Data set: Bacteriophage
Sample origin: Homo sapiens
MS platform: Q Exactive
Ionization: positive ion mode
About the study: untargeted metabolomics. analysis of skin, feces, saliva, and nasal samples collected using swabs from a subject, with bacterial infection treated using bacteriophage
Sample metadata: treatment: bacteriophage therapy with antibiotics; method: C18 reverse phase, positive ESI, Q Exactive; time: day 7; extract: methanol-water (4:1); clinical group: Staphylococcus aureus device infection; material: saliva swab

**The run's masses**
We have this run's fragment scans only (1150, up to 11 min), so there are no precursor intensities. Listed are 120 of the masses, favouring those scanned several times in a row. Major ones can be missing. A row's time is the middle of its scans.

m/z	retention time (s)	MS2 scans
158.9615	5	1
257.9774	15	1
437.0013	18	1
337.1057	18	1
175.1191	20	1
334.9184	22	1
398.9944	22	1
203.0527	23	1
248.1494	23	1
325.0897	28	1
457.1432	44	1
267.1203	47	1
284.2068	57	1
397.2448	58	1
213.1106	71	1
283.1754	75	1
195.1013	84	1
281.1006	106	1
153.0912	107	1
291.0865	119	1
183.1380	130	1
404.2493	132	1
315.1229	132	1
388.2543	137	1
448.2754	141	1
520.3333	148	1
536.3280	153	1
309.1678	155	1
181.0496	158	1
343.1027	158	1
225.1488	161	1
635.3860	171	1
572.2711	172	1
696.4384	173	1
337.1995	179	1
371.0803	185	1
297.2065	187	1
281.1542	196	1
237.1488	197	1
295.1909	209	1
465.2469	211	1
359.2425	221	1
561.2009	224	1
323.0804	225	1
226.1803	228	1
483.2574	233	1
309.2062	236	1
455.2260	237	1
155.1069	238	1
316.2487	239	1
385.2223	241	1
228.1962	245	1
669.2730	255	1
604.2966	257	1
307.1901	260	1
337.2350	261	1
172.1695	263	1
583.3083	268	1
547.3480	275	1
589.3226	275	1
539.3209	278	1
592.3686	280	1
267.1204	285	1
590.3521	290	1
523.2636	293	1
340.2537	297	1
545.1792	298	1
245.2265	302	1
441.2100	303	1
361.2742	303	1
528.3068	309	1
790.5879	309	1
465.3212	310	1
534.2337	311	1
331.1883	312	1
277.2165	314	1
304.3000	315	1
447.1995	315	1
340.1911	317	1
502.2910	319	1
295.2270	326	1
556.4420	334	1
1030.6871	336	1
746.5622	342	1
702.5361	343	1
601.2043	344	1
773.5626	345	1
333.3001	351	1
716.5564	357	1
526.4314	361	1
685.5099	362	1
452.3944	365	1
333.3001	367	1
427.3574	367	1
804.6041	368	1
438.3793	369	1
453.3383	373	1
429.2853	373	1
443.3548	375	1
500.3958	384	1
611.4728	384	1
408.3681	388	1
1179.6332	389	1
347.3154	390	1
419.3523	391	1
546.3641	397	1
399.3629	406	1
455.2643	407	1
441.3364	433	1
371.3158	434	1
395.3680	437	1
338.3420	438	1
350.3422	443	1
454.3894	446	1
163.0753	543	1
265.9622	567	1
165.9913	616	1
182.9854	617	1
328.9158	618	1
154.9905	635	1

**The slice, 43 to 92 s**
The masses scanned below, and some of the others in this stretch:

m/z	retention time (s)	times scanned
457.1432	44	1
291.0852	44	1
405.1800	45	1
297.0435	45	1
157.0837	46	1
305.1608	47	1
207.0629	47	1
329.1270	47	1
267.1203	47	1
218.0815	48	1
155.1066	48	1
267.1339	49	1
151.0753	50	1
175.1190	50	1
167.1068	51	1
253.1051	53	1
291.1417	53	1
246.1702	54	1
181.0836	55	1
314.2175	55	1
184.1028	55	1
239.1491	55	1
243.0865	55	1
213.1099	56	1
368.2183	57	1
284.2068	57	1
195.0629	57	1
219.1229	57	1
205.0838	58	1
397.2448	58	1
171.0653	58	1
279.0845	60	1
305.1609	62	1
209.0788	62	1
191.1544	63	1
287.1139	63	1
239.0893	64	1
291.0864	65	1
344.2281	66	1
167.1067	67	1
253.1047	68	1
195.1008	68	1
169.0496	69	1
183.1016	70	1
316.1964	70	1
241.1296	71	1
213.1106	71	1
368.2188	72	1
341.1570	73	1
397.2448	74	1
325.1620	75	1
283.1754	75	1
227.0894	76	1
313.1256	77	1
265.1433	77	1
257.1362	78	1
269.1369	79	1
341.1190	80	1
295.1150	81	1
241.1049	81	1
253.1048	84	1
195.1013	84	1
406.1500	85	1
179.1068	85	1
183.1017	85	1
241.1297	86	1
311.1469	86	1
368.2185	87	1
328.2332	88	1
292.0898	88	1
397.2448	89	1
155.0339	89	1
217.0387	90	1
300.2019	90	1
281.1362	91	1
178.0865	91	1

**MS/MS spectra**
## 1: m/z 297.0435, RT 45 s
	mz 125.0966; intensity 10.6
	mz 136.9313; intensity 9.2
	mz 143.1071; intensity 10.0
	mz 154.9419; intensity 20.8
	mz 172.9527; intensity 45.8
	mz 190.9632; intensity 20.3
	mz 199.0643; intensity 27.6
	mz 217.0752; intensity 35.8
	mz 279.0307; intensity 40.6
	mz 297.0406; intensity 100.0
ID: No formula scored well. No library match.

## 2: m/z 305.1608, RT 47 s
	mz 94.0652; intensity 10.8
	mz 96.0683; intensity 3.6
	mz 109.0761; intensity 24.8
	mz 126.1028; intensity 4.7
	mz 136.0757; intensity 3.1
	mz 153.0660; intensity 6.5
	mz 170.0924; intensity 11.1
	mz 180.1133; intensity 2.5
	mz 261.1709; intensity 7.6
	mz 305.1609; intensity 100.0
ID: C15H21N4O3+; most likely C15H20N4O3 as [M+H]+. No structure assigned. Class: Carboxylic acids and derivatives.
Peak assignments:
  305.1609 = C15H21N4O3+ precursor
  261.1709 = C14H21N4O+ (loss of CO2)
  180.1133 = C9H14N3O+
  170.0924 = C7H12N3O2+
  153.0660 = C7H9N2O2+
  136.0757 = C8H10NO+
  126.1028 = C6H12N3+
  109.0761 = C6H9N2+
  94.0652 = C6H8N+
Ranked candidates for C15H20N4O3 [M+H]+:
  Cc1cccn1CCC(=O)NC(Cc1cncn1C)C(=O)O (in silico) 0.14
  Cc1ccn(CCC(=O)NC(Cc2cncn2C)C(=O)O)c1 (in silico) 0.03
  not listed 0.83

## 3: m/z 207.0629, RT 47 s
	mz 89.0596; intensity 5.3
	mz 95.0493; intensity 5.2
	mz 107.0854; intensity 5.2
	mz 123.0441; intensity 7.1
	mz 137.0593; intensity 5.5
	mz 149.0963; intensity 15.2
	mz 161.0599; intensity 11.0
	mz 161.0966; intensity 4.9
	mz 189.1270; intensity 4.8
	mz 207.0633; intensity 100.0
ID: Ion formula C9H12NaO4+; adduct and structure open. This ion alone may not settle the call.

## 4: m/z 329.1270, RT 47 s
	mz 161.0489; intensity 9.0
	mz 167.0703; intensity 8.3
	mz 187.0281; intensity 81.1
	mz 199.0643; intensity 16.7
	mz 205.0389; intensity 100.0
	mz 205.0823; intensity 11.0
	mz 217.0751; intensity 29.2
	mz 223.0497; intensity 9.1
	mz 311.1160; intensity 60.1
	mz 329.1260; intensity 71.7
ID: Neutral losses: H2O to 311.1160. No formula scored well. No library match.

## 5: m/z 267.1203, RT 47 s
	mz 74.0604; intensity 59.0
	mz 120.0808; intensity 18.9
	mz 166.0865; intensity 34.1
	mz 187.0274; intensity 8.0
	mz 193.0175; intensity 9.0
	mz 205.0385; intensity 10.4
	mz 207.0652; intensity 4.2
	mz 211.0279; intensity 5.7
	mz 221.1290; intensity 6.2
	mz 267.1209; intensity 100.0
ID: Small ions: 120.0808 C8H10N+, 74.0604 C3H8NO+. Commonly read as 120.0808 (phenylalanine immonium), though other structures fit. No formula scored well. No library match.

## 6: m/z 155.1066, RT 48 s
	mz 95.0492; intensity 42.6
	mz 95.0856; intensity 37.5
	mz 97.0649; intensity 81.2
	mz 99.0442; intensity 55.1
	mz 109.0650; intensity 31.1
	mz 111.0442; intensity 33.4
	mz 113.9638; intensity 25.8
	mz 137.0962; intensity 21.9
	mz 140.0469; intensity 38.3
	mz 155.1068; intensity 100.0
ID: Neutral losses: H2O to 137.0962, C2H6O to 109.0650, C4H8 to 99.0442, C2H4O2 to 95.0856. Small ions: 137.0962 C9H13O+, 111.0442 C6H7O2+, 109.0650 C7H9O+, 99.0442 C5H7O2+, 97.0649 C6H9O+, 95.0856 C7H11+, 95.0492 C6H7O+. No formula scored well. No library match.

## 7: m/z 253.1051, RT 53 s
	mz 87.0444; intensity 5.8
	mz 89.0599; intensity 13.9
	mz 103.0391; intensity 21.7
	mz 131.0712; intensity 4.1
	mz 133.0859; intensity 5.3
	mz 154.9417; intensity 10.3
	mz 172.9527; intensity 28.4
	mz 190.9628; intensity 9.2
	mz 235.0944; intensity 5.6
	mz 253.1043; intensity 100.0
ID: Best ion formula, uncertain: C11H18NaO5+. This scan alone may not settle the call.

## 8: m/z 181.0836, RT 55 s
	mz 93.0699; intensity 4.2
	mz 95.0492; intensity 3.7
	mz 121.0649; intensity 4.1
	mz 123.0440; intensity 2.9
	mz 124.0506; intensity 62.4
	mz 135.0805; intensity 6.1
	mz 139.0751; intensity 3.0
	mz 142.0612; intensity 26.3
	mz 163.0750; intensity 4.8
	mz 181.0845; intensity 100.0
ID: Best ion formula, uncertain: C10H13O3+.

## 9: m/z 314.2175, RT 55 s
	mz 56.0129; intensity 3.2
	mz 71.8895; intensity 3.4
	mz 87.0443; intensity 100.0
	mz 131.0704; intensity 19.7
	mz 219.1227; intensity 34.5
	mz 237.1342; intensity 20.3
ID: Small ions: 87.0443 C4H7O2+. No formula scored well. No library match.

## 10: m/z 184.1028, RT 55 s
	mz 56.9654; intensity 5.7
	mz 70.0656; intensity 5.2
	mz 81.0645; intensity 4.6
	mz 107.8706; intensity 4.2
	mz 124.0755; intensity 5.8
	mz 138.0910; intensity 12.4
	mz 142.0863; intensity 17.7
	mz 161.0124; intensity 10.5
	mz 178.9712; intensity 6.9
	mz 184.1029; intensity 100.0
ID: No formula scored well. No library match.

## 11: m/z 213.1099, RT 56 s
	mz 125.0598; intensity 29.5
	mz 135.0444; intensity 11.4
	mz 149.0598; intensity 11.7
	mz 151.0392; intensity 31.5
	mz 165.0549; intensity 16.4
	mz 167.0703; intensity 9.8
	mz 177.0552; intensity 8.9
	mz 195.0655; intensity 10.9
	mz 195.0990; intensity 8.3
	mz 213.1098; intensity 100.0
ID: Best ion formula, uncertain: C9H18NaO4+. The call may need more than this one scan.

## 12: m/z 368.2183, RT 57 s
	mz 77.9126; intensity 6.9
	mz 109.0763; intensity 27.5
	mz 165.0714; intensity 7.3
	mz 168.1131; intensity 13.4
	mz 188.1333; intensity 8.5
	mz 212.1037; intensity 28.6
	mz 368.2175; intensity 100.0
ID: C18H30N3O5+; most likely C18H29N3O5 as [M+H]+. No structure assigned.
Peak assignments:
  368.2175 = C18H30N3O5+ precursor
  212.1037 = C9H14N3O3+
  168.1131 = C8H14N3O+
  109.0763 = C6H9N2+

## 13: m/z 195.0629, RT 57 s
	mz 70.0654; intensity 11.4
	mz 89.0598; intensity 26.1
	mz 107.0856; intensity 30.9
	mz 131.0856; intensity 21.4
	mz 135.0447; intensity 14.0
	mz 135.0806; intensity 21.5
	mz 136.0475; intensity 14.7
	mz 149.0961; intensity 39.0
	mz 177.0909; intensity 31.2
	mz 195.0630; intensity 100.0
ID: Small ions: 89.0598 C4H9O2+. Commonly read as 89.0598 (polyethylene glycol unit), though other structures fit. No formula scored well. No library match.

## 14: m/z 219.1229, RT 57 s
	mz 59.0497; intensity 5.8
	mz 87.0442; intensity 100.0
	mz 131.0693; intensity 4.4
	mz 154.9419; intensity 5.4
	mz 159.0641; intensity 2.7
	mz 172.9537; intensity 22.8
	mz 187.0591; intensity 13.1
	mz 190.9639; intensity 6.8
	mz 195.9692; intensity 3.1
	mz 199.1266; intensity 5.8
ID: Small ions: 87.0442 C4H7O2+, 59.0497 C3H7O+. Candidate ion formulas, none certain: C10H19O5+, score 0.33. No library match.

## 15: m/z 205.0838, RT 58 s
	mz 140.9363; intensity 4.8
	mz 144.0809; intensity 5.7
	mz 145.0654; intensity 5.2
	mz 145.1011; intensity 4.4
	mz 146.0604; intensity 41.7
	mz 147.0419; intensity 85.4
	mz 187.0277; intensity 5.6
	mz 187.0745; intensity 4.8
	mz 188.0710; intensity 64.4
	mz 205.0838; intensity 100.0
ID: Best ion formula, uncertain: C10H14NaO3+. This scan alone may not settle the call.

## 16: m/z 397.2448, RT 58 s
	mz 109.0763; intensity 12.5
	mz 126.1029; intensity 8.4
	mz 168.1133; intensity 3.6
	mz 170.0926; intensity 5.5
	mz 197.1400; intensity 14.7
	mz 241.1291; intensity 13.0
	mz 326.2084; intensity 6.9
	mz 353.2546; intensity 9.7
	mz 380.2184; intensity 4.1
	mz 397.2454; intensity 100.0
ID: Ion formula C19H33N4O5+; adduct and structure open.
Peak assignments:
  397.2454 = C19H33N4O5+ precursor
  380.2184 = C19H30N3O5+ (loss of NH3)
  353.2546 = C18H33N4O3+ (loss of CO2)
  326.2084 = C16H28N3O4+ (loss of C3H5NO)
  241.1291 = C10H17N4O3+
  197.1400 = C9H17N4O+
  170.0926 = C7H12N3O2+
  168.1133 = C8H14N3O+
  126.1029 = C6H12N3+
  109.0763 = C6H9N2+

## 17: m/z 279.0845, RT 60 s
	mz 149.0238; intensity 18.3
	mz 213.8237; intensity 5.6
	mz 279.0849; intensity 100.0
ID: Best ion formula, uncertain: C12H16NaO6+. This scan alone may not settle the call.
Peak assignments:
  279.0849 = C12H16NaO6+ precursor
  149.0238 = C8H5O3+

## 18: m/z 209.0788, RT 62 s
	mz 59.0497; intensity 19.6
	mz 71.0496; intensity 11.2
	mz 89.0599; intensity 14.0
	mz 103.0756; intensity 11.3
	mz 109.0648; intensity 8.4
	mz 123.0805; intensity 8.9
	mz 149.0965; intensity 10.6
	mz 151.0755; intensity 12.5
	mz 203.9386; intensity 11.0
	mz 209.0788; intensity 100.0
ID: Small ions: 123.0805 C8H11O+, 109.0648 C7H9O+, 103.0756 C5H11O2+, 89.0599 C4H9O2+, 71.0496 C4H7O+, 59.0497 C3H7O+. Commonly read as 89.0599 (polyethylene glycol unit), though other structures fit. No formula scored well. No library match.

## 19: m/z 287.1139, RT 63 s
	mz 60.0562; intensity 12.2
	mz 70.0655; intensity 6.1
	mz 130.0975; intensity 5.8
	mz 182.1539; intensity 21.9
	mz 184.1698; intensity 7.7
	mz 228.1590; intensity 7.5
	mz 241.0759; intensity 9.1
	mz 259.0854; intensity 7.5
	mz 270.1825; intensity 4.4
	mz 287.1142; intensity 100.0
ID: Small ions: 130.0975 C5H12N3O+, 70.0655 C4H8N+. Commonly read as 70.0655 (proline immonium), though other structures fit. No formula scored well. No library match.

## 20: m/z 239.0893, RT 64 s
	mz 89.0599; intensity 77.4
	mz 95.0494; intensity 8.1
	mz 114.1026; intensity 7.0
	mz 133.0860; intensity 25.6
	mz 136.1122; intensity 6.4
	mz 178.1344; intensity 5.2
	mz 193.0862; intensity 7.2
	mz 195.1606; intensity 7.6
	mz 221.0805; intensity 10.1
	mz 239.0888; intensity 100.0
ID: C10H16NaO5+; most likely C10H16O5 as [M+Na]+. No structure assigned. This scan alone may not settle the call.
Peak assignments:
  239.0888 = C10H16NaO5+ precursor
  133.0860 = C6H13O3+
  95.0494 = C6H7O+
  89.0599 = C4H9O2+

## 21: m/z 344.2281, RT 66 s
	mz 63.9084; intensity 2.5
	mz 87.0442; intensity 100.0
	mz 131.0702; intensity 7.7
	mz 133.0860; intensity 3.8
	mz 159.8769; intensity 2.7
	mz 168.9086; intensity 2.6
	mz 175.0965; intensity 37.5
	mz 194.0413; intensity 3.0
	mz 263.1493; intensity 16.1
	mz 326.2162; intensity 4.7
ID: Tentatively heptaethylene glycol, OCCOCCOCCOCCOCCOCCOCCO (C14H30O8, [M+NH4]+).
Peak assignments:
  263.1493 = C12H23O6+
  175.0965 = C8H15O4+
  131.0702 = C6H11O3+
  87.0442 = C4H7O2+
Ranked candidates for C14H30O8 [M+NH4]+:
  heptaethylene glycol, OCCOCCOCCOCCOCCOCCOCCO 0.66
  not listed 0.34

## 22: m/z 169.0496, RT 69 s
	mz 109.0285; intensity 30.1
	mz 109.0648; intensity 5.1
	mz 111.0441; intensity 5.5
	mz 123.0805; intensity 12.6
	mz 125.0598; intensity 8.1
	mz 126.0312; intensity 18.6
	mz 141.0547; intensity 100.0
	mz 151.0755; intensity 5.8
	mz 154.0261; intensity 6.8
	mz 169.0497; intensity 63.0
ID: C8H9O4+; most likely C8H8O4 as [M+H]+. No structure assigned.
Peak assignments:
  169.0497 = C8H9O4+ precursor
  141.0547 = C7H9O3+ (loss of CO)
  126.0312 = C6H6O3+•
  125.0598 = C7H9O2+ (loss of CO2)
  111.0441 = C6H7O2+ (loss of C2H2O2)
  109.0285 = C6H5O2+ (loss of C2H4O2)

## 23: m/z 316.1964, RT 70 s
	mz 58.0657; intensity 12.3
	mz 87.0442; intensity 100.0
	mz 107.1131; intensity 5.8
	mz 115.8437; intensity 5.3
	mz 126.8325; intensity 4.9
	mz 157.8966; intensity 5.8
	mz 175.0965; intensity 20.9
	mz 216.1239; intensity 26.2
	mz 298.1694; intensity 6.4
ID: Small ions: 87.0442 C4H7O2+, 58.0657 C3H8N+. No formula scored well. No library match.

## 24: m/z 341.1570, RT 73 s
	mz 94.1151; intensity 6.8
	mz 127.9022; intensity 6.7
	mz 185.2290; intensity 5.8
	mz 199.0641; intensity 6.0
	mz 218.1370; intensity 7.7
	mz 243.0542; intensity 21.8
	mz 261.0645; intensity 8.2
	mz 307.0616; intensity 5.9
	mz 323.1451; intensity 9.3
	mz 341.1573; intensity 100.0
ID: Best ion formula, uncertain: C15H26NaO7+. This scan alone may not settle the call.

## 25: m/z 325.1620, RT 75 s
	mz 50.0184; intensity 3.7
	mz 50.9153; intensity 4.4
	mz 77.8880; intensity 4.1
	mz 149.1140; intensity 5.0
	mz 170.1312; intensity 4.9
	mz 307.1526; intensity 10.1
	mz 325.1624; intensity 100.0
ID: Best ion formula, uncertain: C15H26NaO6+. This scan alone may not settle the call.

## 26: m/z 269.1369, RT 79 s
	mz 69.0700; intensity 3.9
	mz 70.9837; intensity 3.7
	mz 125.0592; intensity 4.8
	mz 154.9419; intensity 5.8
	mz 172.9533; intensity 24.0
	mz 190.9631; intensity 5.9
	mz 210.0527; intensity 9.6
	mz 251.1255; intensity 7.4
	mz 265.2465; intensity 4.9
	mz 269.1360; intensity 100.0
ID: Best ion formula, uncertain: C12H22NaO5+. This scan alone may not settle the call.

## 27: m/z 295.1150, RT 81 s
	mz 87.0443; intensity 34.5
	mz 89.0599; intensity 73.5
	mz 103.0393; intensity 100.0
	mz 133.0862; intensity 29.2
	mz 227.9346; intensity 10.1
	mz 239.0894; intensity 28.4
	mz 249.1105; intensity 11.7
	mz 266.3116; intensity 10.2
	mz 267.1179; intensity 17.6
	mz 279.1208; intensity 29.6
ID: Neutral losses: CH2O2 to 249.1105. Small ions: 133.0862 C6H13O3+, 103.0393 C4H7O3+, 89.0599 C4H9O2+, 87.0443 C4H7O2+. Commonly read as 133.0862 (polyethylene glycol unit), 89.0599 (polyethylene glycol unit), though other structures fit. Candidate ion formulas, none certain: C11H23N2O3S2+, score 0.20. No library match.

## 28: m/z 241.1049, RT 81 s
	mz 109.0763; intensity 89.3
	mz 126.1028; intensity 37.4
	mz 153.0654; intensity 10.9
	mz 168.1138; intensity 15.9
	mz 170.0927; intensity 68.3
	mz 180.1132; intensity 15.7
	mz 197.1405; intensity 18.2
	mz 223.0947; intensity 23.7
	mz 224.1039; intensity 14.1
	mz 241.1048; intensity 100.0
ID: Best ion formula, uncertain: C10H18NaO5+. This scan alone may not settle the call.

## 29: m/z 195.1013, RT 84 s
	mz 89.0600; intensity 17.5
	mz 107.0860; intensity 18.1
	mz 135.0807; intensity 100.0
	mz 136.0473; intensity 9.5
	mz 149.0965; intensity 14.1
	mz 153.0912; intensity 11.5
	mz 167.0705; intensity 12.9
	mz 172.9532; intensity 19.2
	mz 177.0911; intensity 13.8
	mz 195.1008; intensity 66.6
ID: Best ion formula, uncertain: C11H15O3+. This scan alone may not settle the call.
Peak assignments:
  195.1008 = C11H15O3+ precursor
  177.0911 = C11H13O2+ (loss of H2O)
  167.0705 = C9H11O3+ (loss of C2H4)
  153.0912 = C9H13O2+ (loss of C2H2O)
  149.0965 = C10H13O+ (loss of CH2O2)
  135.0807 = C9H11O+ (loss of C2H4O2)
  107.0860 = C8H11+ (loss of C3H4O3)

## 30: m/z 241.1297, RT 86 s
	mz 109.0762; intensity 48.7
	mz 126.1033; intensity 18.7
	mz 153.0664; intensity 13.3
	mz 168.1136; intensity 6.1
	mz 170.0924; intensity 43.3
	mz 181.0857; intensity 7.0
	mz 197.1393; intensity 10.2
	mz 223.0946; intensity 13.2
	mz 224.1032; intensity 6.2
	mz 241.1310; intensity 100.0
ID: Level 3: C10H16N4O3 | [M+H]+ | Anserine or isomer | Cn1cncc1CC(NC(=O)CCN)C(=O)O.
Peak assignments:
  241.1310 = C10H17N4O3+ precursor
  224.1032 = C10H14N3O3+ (loss of NH3)
  197.1393 = C9H17N4O+ (loss of CO2)
  170.0924 = C7H12N3O2+ (loss of C3H5NO)
  168.1136 = C8H14N3O+ (loss of C2H3NO2)
  153.0664 = C7H9N2O2+ (loss of C3H8N2O)
  126.1033 = C6H12N3+
  109.0762 = C6H9N2+

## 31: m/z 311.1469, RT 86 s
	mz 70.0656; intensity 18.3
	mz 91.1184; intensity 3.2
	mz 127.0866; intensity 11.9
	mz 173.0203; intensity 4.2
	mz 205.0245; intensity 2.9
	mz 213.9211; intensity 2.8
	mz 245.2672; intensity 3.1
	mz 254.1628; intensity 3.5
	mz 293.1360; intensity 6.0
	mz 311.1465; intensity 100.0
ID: Neutral losses: H2O to 293.1360. Small ions: 127.0866 C6H11N2O+, 70.0656 C4H8N+. Commonly read as 70.0656 (proline immonium), though other structures fit. Candidate ion formulas, none certain: C12H19N6O4+, score 0.30. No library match.

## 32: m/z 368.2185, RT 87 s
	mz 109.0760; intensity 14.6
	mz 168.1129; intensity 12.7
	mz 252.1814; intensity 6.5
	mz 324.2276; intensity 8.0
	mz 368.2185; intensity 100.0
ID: C18H30N3O5+; most likely C18H29N3O5 as [M+H]+. No structure assigned.
Peak assignments:
  368.2185 = C18H30N3O5+ precursor
  324.2276 = C17H30N3O3+ (loss of CO2)
  252.1814 = C11H26NO5+
  168.1129 = C8H14N3O+
  109.0760 = C6H9N2+

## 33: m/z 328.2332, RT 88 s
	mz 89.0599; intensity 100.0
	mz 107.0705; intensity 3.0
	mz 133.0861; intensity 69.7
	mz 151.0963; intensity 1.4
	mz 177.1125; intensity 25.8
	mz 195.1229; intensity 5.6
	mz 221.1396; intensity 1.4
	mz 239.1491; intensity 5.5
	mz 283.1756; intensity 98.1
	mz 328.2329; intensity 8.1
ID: Tentatively CCOCCOCCOCCOCCOCCOCCO (C14H30O7, [M+NH4]+). Class: Organooxygen compounds.
Peak assignments:
  328.2329 = C14H34NO7+ precursor
  283.1756 = C12H27O7+ (loss of C2H7N)
  239.1491 = C10H23O6+ (loss of C4H11NO)
  195.1229 = C8H19O5+
  177.1125 = C8H17O4+
  133.0861 = C6H13O3+
  89.0599 = C4H9O2+
Ranked candidates for C14H30O7 [M+NH4]+:
  CCOCCOCCOCCOCCOCCOCCO 0.63
  not listed 0.37

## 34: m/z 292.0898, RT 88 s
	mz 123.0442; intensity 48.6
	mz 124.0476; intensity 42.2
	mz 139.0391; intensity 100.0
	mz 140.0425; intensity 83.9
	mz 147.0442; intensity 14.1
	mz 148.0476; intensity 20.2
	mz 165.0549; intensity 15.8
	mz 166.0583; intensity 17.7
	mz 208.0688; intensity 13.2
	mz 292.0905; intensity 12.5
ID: [M+H]+ of C15H14O6, probably epicatechin, Oc1cc(O)c2c(c1)OC(c1ccc(O)c(O)c1)C(O)C2. Class: Flavonoids. What was isolated is the M+1 isotope of that ion.

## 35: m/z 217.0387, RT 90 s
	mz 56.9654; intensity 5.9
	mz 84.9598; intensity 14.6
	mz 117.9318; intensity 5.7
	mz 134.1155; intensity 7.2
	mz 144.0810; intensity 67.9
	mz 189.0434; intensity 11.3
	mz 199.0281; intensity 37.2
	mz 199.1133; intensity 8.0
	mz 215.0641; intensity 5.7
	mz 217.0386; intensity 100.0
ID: Neutral losses: H2O to 199.0281, CO to 189.0434. No formula scored well. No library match.

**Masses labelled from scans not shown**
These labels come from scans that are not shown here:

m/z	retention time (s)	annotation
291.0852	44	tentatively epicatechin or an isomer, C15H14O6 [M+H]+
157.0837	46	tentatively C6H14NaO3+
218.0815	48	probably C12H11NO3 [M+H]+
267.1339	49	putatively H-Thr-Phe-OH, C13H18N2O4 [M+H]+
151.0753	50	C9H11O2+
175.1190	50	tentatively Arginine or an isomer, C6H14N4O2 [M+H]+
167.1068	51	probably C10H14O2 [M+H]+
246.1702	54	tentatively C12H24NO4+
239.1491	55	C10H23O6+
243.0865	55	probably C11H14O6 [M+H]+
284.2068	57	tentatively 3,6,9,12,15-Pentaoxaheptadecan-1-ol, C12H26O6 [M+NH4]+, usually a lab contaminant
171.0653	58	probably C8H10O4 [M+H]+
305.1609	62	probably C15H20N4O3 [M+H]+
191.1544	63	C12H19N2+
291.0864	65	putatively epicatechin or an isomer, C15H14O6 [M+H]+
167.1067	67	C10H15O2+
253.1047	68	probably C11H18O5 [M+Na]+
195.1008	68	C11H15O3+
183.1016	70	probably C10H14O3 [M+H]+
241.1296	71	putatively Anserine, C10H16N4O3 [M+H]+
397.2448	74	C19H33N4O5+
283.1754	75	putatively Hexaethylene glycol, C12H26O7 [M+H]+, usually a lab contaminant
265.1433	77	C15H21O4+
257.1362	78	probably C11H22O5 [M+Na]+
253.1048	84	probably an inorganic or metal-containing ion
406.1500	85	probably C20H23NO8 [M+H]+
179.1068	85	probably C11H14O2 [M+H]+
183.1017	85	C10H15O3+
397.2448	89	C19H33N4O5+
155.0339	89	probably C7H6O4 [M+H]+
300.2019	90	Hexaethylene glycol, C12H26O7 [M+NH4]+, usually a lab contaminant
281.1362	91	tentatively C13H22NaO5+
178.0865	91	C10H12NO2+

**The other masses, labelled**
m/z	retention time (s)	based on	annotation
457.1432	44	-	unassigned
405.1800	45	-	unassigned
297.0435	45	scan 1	unassigned
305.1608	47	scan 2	probably C15H20N4O3 [M+H]+
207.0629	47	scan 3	probably C9H12NaO4+
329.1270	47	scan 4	unassigned
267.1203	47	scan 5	unassigned
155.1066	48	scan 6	unassigned
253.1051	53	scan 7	tentatively C11H18NaO5+
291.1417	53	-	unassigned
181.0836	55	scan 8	tentatively C10H13O3+
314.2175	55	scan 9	unassigned
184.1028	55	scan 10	unassigned
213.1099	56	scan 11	tentatively C9H18NaO4+
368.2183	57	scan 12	probably C18H29N3O5 [M+H]+
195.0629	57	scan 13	unassigned
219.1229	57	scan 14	unassigned
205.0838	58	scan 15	tentatively C10H14NaO3+
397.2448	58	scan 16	C19H33N4O5+
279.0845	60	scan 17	tentatively C12H16NaO6+
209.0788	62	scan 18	unassigned
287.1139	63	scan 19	unassigned
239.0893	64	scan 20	probably C10H16O5 [M+Na]+
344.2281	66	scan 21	tentatively heptaethylene glycol, C14H30O8 [M+NH4]+, usually a lab contaminant
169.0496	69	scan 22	probably C8H8O4 [M+H]+
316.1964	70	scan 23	unassigned
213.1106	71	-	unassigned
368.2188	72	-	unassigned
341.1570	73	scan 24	tentatively C15H26NaO7+
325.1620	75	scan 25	tentatively C15H26NaO6+
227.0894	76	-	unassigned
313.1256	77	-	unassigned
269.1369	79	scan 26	tentatively C12H22NaO5+
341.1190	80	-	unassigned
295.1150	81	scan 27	unassigned
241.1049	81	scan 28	tentatively C10H18NaO5+
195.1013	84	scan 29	tentatively C11H15O3+
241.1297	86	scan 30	tentatively Anserine or an isomer, C10H16N4O3 [M+H]+
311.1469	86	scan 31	unassigned
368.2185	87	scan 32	probably C18H29N3O5 [M+H]+
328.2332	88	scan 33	tentatively CCOCCOCCOCCOCCOCCOCCO, C14H30O7 [M+NH4]+, usually a lab contaminant
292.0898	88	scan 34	perhaps an isotope peak of C15H15O6+
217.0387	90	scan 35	unassigned